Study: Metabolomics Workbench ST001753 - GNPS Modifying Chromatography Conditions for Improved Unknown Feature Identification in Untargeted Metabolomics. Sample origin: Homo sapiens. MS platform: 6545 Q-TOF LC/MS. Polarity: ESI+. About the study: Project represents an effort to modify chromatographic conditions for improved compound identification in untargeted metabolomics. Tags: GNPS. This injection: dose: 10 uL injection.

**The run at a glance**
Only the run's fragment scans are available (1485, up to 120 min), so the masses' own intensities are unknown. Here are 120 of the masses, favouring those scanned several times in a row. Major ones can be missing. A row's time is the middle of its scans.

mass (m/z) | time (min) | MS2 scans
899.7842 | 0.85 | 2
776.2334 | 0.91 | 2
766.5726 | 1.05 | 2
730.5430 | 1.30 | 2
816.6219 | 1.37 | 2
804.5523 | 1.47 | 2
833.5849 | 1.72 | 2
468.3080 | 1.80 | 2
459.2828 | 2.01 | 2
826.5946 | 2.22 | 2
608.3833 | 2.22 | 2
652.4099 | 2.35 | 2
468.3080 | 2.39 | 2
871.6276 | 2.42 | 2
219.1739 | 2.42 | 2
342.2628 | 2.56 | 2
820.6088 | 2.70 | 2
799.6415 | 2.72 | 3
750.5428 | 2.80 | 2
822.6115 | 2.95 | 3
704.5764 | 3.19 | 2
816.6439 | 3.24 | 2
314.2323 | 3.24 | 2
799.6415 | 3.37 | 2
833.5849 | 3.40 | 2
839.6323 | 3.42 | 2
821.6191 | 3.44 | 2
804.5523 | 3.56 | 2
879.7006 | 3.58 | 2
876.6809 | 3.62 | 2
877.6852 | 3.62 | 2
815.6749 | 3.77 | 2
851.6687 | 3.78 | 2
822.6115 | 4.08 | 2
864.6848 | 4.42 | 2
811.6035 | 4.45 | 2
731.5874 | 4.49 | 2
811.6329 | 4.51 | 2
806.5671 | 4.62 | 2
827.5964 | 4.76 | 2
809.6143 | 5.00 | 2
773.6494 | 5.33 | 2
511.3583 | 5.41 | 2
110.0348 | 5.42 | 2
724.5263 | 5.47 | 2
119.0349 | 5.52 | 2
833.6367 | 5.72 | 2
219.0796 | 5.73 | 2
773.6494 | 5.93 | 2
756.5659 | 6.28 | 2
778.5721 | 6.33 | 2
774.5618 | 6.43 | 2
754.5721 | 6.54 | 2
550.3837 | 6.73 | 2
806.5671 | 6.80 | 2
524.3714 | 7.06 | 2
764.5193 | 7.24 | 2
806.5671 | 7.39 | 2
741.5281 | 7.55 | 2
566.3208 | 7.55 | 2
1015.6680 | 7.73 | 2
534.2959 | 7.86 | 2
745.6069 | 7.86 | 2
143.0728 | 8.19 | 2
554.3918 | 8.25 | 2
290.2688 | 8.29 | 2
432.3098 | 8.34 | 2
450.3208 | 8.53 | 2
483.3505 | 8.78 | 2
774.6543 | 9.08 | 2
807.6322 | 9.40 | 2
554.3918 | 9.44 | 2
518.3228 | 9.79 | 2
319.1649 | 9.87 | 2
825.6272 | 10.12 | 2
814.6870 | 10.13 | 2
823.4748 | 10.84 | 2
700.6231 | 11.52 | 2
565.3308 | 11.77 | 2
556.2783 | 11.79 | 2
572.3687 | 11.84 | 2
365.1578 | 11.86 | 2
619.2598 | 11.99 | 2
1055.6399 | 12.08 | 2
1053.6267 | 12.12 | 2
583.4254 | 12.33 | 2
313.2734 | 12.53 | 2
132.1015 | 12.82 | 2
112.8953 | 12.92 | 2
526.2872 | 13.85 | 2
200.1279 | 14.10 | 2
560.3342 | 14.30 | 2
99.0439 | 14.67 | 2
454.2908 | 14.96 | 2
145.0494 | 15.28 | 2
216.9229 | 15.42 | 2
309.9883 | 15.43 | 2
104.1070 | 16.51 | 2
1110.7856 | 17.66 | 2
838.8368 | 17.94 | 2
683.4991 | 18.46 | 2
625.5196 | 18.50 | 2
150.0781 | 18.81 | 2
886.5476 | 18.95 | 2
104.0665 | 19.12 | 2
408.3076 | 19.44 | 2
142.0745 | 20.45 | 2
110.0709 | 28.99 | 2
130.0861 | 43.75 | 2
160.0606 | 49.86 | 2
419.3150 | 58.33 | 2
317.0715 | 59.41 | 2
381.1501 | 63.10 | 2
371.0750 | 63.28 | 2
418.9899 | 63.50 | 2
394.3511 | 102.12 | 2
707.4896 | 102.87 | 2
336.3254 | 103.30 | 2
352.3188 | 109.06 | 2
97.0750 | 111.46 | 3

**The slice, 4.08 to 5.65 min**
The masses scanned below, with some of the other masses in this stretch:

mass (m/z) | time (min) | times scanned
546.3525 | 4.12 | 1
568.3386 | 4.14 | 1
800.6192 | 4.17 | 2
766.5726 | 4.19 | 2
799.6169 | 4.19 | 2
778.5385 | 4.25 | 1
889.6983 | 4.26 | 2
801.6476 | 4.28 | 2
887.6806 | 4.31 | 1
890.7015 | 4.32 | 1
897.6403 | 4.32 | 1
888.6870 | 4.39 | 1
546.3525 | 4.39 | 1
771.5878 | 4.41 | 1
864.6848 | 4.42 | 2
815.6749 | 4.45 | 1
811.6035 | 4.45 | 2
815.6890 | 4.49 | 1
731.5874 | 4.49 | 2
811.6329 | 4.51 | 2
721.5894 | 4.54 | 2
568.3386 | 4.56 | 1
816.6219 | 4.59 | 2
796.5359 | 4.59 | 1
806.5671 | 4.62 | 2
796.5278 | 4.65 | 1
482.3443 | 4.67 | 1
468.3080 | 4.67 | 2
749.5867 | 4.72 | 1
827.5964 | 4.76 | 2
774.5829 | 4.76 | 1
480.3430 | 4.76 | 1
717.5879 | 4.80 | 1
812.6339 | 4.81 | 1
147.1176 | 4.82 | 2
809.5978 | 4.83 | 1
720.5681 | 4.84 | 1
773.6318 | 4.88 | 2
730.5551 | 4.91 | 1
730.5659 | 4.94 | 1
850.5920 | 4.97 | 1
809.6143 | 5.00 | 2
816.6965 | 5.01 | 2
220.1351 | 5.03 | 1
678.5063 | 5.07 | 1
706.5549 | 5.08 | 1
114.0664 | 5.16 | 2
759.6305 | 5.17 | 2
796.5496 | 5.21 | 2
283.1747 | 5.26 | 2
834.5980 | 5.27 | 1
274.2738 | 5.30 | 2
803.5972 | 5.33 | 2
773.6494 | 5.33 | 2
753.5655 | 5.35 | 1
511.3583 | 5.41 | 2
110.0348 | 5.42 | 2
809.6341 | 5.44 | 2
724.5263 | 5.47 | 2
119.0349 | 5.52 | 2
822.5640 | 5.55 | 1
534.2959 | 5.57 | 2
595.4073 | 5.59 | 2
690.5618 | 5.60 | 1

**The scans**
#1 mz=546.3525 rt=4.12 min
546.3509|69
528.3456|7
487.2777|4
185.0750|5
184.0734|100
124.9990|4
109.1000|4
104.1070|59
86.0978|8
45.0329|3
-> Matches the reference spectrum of LPC 20:3: C28H52NO7P, ion [M+H]+. Double-bond position and branching are not determined.
Fragment ions: 104.1070 = C5H14NO+; 124.9990 = C2H6O4P+; 184.0734 = C5H15NO4P+; 528.3456 = C28H51NO6P+ (loss of H2O); 546.3509 = precursor

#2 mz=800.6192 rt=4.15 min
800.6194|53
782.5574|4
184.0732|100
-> Tentative composition C45H87NO8P+. Estimated probability 0.89.
Fragment ions: 184.0732 = C5H15NO4P+; 800.6194 = precursor

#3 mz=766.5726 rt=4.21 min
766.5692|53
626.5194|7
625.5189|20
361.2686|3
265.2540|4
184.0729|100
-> Level 3: PC O-36:5 | C44H80NO7P | [M+H]+. Sum composition; the individual chains are not resolved.
Fragment ions: 184.0729 = C5H15NO4P+; 766.5692 = precursor

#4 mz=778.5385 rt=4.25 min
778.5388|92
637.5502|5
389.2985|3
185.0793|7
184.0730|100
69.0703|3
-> PC 36:6, C44H76NO8P, [M+H]+; phosphatidylcholine by its class-specific fragments. Sum composition; the individual chains are not resolved.
Fragment ions: 184.0730 = C5H15NO4P+; 778.5388 = precursor

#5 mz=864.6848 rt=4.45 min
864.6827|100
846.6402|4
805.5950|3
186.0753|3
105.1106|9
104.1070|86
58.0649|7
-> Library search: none. No formula scored well. Small ions: 104.1070 C5H14NO+, 58.0649 C3H8N+. Commonly read as 104.1070 (choline), though other structures fit.

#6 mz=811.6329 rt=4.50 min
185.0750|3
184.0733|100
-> Tentative composition C46H88N2O7P+. Estimated probability 0.60.
Fragment ions: 184.0733 = C5H15NO4P+

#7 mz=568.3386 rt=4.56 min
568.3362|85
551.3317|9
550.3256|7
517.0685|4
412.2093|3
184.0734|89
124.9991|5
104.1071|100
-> LPC 22:6, C30H50NO7P, [M+H]+; lysophosphatidylcholine by its class-specific fragments.
Fragment ions: 104.1071 = C5H14NO+; 124.9991 = C2H6O4P+; 184.0734 = C5H15NO4P+; 550.3256 = C30H49NO6P+ (loss of H2O); 568.3362 = precursor

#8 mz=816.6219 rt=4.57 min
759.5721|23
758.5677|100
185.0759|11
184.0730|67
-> Ion formula C47H88NNaO6P+; adduct and structure open. Another ion of the same compound would help confirm this.

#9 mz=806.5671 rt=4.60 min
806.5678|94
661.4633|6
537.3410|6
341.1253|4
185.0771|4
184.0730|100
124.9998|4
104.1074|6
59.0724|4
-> phosphatidylcholine; PC 38:6; C46H80NO8P; [M+H]+.
Fragment ions: 104.1074 = C5H14NO+; 184.0730 = C5H15NO4P+; 806.5678 = precursor

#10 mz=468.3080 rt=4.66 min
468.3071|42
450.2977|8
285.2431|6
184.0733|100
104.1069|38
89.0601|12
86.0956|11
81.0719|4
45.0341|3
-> Fragments are those of a lysophosphatidylcholine. Mass fits LPC 14:0, C22H46NO7P, as [M+H]+.
Fragment ions: 86.0956 = C5H12N+; 89.0601 = C4H9O2+; 104.1069 = C5H14NO+; 184.0733 = C5H15NO4P+; 285.2431 = C17H33O3+ (loss of C5H14NO4P); 450.2977 = C22H45NO6P+ (loss of H2O); 468.3071 = precursor

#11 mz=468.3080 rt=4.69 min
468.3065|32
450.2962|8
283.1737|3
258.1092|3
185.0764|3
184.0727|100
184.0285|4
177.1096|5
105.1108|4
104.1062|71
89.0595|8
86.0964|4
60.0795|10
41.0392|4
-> Level 3: LPC 14:0 | C22H46NO7P | [M+H]+. Branching and the place of the chain on the backbone are not determined.
Fragment ions: 86.0964 = C5H12N+; 89.0595 = C4H9O2+; 104.1062 = C5H14NO+; 184.0727 = C5H15NO4P+; 450.2962 = C22H45NO6P+ (loss of H2O); 468.3065 = precursor

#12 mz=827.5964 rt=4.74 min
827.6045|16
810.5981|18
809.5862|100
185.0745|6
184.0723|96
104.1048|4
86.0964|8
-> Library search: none. No formula scored well. Mass differences fit H2O to 809.5862. Small ions: 86.0964 C5H12N+.

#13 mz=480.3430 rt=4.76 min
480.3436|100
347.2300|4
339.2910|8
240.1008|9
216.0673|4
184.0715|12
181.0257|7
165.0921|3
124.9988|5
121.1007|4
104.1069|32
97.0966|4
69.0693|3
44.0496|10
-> Likely formula C24H50NO6P ([M+H]+, ion C24H51NO6P+). Estimated probability 0.91.
Fragment ions: 44.0496 = C2H6N+; 69.0693 = C5H9+; 104.1069 = C5H14NO+; 121.1007 = C9H13+; 124.9988 = C2H6O4P+; 181.0257 = C5H10O5P+; 480.3436 = precursor

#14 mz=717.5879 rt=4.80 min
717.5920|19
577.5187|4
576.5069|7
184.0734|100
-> SM 35:1;O2, C40H81N2O6P, [M+H]+; sphingomyelin by its class-specific fragments.
Fragment ions: 184.0734 = C5H15NO4P+; 717.5920 = precursor

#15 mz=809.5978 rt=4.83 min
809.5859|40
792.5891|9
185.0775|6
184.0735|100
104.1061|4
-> A weak lead: PC 34:1;O2, C42H82NO10P, [M+NH4]+. Estimated probability 0.59.
Fragment ions: 104.1061 = C5H14NO+; 184.0735 = C5H15NO4P+

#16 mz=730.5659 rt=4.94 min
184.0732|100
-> Tentative composition C41H79NO7P+.

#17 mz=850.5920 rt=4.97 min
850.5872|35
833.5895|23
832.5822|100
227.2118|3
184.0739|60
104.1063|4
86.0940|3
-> Probably PC 40:6;O, C48H84NO9P, as [M+H]+. Estimated probability 0.86.
Fragment ions: 184.0739 = C5H15NO4P+; 832.5822 = C48H83NO8P+ (loss of H2O); 833.5895 = C48H84NO8P+•; 850.5872 = precursor

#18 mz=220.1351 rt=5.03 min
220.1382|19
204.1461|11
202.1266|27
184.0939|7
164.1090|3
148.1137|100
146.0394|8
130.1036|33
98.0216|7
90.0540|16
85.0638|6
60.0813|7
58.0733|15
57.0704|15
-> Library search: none. No formula scored well. Small ions: 90.0540 C3H8NO2+, 60.0813 C3H10N+, 57.0704 C4H9+.

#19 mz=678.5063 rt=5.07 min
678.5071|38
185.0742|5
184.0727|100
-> Lipid: PC 28:0 (C36H72NO8P, [M+H]+).
Fragment ions: 184.0727 = C5H15NO4P+; 678.5071 = precursor

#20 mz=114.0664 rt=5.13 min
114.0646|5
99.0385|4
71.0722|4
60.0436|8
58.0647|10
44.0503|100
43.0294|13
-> Likely formula C4H7N3O ([M+H]+, ion C4H8N3O+). Estimated probability 0.94.
Fragment ions: 44.0503 = C2H6N+ (loss of C2H2N2O); 58.0647 = C3H8N+ (loss of CN2O); 60.0436 = C2H6NO+ (loss of C2H2N2)
Candidates for C4H7N3O [M+H]+, with the chance of each: Creatinine, CN1CC(=O)NC1=N: 0.40; other: 0.60

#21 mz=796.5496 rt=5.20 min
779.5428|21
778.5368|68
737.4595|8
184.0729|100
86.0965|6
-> Probably PC 36:5;O, C44H78NO9P, as [M+H]+. Estimated probability 0.88.
Fragment ions: 86.0965 = C5H12N+; 184.0729 = C5H15NO4P+; 778.5368 = C44H77NO8P+ (loss of H2O)

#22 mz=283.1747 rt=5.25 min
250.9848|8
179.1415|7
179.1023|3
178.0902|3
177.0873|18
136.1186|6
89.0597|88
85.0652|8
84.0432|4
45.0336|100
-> Tentatively Hexaethylene glycol, OCCOCCOCCOCCOCCOCCO (C12H26O7, [M+H]+). This spectrum alone may not be enough to confirm it. Estimated probability 0.64.
Fragment ions: 45.0336 = C2H5O+; 85.0652 = C5H9O+; 89.0597 = C4H9O2+ (loss of C8H18O5)
Candidates for C12H26O7 [M+H]+, with the chance of each: Hexaethylene glycol, OCCOCCOCCOCCOCCOCCO: 0.64; other: 0.36

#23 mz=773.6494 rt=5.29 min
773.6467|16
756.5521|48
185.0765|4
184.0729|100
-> SM 39:1;O2, C44H89N2O6P, [M+H]+; sphingomyelin by its class-specific fragments.
Fragment ions: 184.0729 = C5H15NO4P+; 773.6467 = precursor

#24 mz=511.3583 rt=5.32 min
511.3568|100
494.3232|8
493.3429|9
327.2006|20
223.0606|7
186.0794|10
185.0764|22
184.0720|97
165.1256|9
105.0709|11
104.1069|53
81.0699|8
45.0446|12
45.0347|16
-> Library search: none. No formula scored well. Small ions: 104.1069 C5H14NO+, 81.0699 C6H9+. Commonly read as 104.1069 (choline), though other structures fit.

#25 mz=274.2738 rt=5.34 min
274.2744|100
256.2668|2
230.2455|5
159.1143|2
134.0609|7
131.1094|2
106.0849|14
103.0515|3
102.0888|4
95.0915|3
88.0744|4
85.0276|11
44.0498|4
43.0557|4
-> Ion formula C16H36NO2+; adduct and structure open.

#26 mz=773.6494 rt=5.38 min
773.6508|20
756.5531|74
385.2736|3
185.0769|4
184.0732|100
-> Lipid: SM 39:1;O2 (C44H89N2O6P, [M+H]+). Only the total of carbons and double bonds is known.
Fragment ions: 184.0732 = C5H15NO4P+; 773.6508 = precursor

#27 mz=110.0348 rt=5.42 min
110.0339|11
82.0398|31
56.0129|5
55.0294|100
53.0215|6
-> Likely formula C4H3N3O ([M+H]+, ion C4H4N3O+). Estimated probability 0.97.
Fragment ions: 55.0294 = C2H3N2+ (loss of C2HNO); 56.0129 = C2H2NO+ (loss of C2H2N2); 82.0398 = C3H4N3+ (loss of CO); 110.0339 = precursor
Candidates for C4H3N3O [M+H]+, with the chance of each: N=C1N=CC=NC1=O (in silico): 0.08; N=C1C=NC=NC1=O (in silico): 0.04; 4-hydroxy-1H-imidazole-5-carbonitrile, N#Cc1[nH]cnc1O: 0.03; Imidazooxazole, C1=NC2=NCOC2=N1: 0.03; other: 0.82

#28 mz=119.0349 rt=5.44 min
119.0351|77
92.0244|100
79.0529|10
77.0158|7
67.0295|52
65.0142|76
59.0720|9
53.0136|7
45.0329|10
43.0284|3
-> Likely formula C5H2N4 ([M+H]+, ion C5H3N4+). Estimated probability 0.98.
Fragment ions: 53.0136 = C2HN2+ (loss of C3H2N2); 65.0142 = C3HN2+ (loss of C2H2N2); 92.0244 = C4H2N3+ (loss of HCN); 119.0351 = precursor
Candidates for C5H2N4 [M+H]+, with the chance of each: 2,2-dicyanoethylidenecyanamide, N#CN=CC(C#N)C#N: 0.36; 1H-imidazole-4,5-dicarbonitrile, N#Cc1nc[nH]c1C#N: 0.06; N#CC(=N)C(=C=N)C#N (in silico): 0.04; N#CC(C#N)(C#N)C=N (in silico): 0.03; other: 0.51

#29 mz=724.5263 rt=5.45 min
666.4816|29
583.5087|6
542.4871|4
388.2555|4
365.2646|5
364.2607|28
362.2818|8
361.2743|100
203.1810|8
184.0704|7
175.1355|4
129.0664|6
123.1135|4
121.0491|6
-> Ion formula C41H75NO7P+; adduct and structure open. Estimated probability 1.00. Class: Glycerophospholipids.
Fragment ions: 121.0491 = C4H9O4+; 361.2743 = C23H37O3+; 364.2607 = C18H39NO4P+; 583.5087 = C39H67O3+ (loss of C2H8NO4P); 666.4816 = C38H69NO6P+ (loss of C3H6O)

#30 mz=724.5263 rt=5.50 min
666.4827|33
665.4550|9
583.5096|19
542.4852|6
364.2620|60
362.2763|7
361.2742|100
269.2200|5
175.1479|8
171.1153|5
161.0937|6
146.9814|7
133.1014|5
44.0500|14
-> A weak lead: PE O-36:5, C41H74NO7P, [M+H]+. Estimated probability 0.54.
Fragment ions: 44.0500 = C2H6N+; 133.1014 = C10H13+; 175.1479 = C13H19+; 361.2742 = C23H37O3+; 583.5096 = C39H67O3+ (loss of C2H8NO4P); 665.4550 = C38H66O7P+ (loss of C3H9N); 666.4827 = C38H69NO6P+ (loss of C3H6O)

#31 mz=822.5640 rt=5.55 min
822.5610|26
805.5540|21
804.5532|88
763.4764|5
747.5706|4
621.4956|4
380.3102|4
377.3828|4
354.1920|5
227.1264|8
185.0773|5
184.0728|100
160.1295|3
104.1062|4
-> Probably PC 38:6;O, C46H80NO9P, as [M+H]+. Estimated probability 0.78.
Fragment ions: 104.1062 = C5H14NO+; 184.0728 = C5H15NO4P+; 227.1264 = C12H19O4+; 354.1920 = C18H28NO6+; 804.5532 = C46H79NO8P+ (loss of H2O); 822.5610 = precursor

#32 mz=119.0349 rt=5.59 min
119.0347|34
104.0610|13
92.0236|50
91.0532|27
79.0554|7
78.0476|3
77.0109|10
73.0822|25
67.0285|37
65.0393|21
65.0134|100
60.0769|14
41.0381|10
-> Likely formula C5H2N4 ([M+H]+, ion C5H3N4+). This scan alone may not settle the call. Estimated probability 0.92.
Fragment ions: 65.0134 = C3HN2+ (loss of C2H2N2); 92.0236 = C4H2N3+ (loss of HCN); 119.0347 = precursor
Candidates for C5H2N4 [M+H]+, with the chance of each: 2,2-dicyanoethylidenecyanamide, N#CN=CC(C#N)C#N: 0.32; 1H-imidazole-4,5-dicarbonitrile, N#Cc1nc[nH]c1C#N: 0.05; N#CC(=N)C(=C=N)C#N (in silico): 0.03; other: 0.60

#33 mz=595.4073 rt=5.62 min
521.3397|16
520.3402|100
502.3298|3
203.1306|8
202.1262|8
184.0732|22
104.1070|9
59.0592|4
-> Probably PC 21:1, C29H56NO8P, as [M+NH4]+. Estimated probability 0.77.
Fragment ions: 104.1070 = C5H14NO+; 184.0732 = C5H15NO4P+; 520.3402 = C26H51NO7P+ (loss of C3H9NO)

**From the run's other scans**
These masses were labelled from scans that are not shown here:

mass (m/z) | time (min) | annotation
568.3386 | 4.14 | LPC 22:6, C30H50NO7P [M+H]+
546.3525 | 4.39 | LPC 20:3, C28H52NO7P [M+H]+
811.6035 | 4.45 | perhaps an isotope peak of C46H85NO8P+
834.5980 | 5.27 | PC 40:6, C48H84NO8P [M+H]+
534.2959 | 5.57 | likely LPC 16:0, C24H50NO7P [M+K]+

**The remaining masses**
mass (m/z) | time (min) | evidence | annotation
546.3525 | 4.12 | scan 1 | putatively LPC 20:3, C28H52NO7P [M+H]+
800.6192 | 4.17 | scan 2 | tentatively C45H87NO8P+
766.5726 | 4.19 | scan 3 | PC O-36:5, C44H80NO7P [M+H]+
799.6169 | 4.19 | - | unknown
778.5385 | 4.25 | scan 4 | PC 36:6, C44H76NO8P [M+H]+
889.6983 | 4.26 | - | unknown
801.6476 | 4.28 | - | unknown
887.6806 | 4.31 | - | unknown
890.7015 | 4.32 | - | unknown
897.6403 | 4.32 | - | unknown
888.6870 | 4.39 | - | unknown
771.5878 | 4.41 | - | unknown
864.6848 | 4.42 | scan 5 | unknown
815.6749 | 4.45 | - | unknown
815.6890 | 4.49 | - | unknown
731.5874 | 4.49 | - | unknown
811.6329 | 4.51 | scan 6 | tentatively C46H88N2O7P+
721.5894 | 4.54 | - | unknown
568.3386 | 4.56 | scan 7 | LPC 22:6, C30H50NO7P [M+H]+
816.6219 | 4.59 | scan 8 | probably C47H88NNaO6P+
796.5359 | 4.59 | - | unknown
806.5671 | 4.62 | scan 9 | PC 38:6, C46H80NO8P [M+H]+
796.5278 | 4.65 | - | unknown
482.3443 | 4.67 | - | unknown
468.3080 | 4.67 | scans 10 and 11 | LPC 14:0, C22H46NO7P [M+H]+
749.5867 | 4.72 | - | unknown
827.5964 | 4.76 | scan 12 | unknown
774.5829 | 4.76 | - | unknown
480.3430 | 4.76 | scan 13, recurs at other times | probably C24H50NO6P [M+H]+ (perhaps background, or a peak's tail)
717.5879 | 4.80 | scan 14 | SM 35:1;O2, C40H81N2O6P [M+H]+
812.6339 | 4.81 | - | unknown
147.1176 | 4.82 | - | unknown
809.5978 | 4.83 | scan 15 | tentatively PC 34:1;O2, C42H82NO10P [M+NH4]+
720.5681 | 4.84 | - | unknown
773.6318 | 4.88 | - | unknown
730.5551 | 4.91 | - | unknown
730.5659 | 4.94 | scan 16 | perhaps an isotope peak of C41H79NO7P+
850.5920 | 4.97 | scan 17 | likely PC 40:6;O, C48H84NO9P [M+H]+
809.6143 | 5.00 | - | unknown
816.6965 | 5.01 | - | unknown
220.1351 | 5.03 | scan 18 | unknown
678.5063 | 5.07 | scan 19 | PC 28:0, C36H72NO8P [M+H]+
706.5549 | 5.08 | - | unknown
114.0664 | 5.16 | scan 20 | probably C4H7N3O [M+H]+
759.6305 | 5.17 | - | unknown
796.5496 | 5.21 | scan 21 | likely PC 36:5;O, C44H78NO9P [M+H]+
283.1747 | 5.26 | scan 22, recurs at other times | tentatively Hexaethylene glycol, C12H26O7 [M+H]+, usually a lab contaminant (perhaps background, or a peak's tail)
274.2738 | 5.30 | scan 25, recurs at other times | probably C16H36NO2+ (perhaps background, or a peak's tail)
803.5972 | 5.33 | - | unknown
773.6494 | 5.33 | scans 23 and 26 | SM 39:1;O2, C44H89N2O6P [M+H]+
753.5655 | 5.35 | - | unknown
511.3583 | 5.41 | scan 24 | unknown
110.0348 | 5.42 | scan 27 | probably C4H3N3O [M+H]+
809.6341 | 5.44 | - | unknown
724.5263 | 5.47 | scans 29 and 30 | tentatively PE O-36:5, C41H74NO7P [M+H]+
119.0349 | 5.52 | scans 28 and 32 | probably C5H2N4 [M+H]+
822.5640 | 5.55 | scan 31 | likely PC 38:6;O, C46H80NO9P [M+H]+
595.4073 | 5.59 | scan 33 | likely PC 21:1, C29H56NO8P [M+NH4]+
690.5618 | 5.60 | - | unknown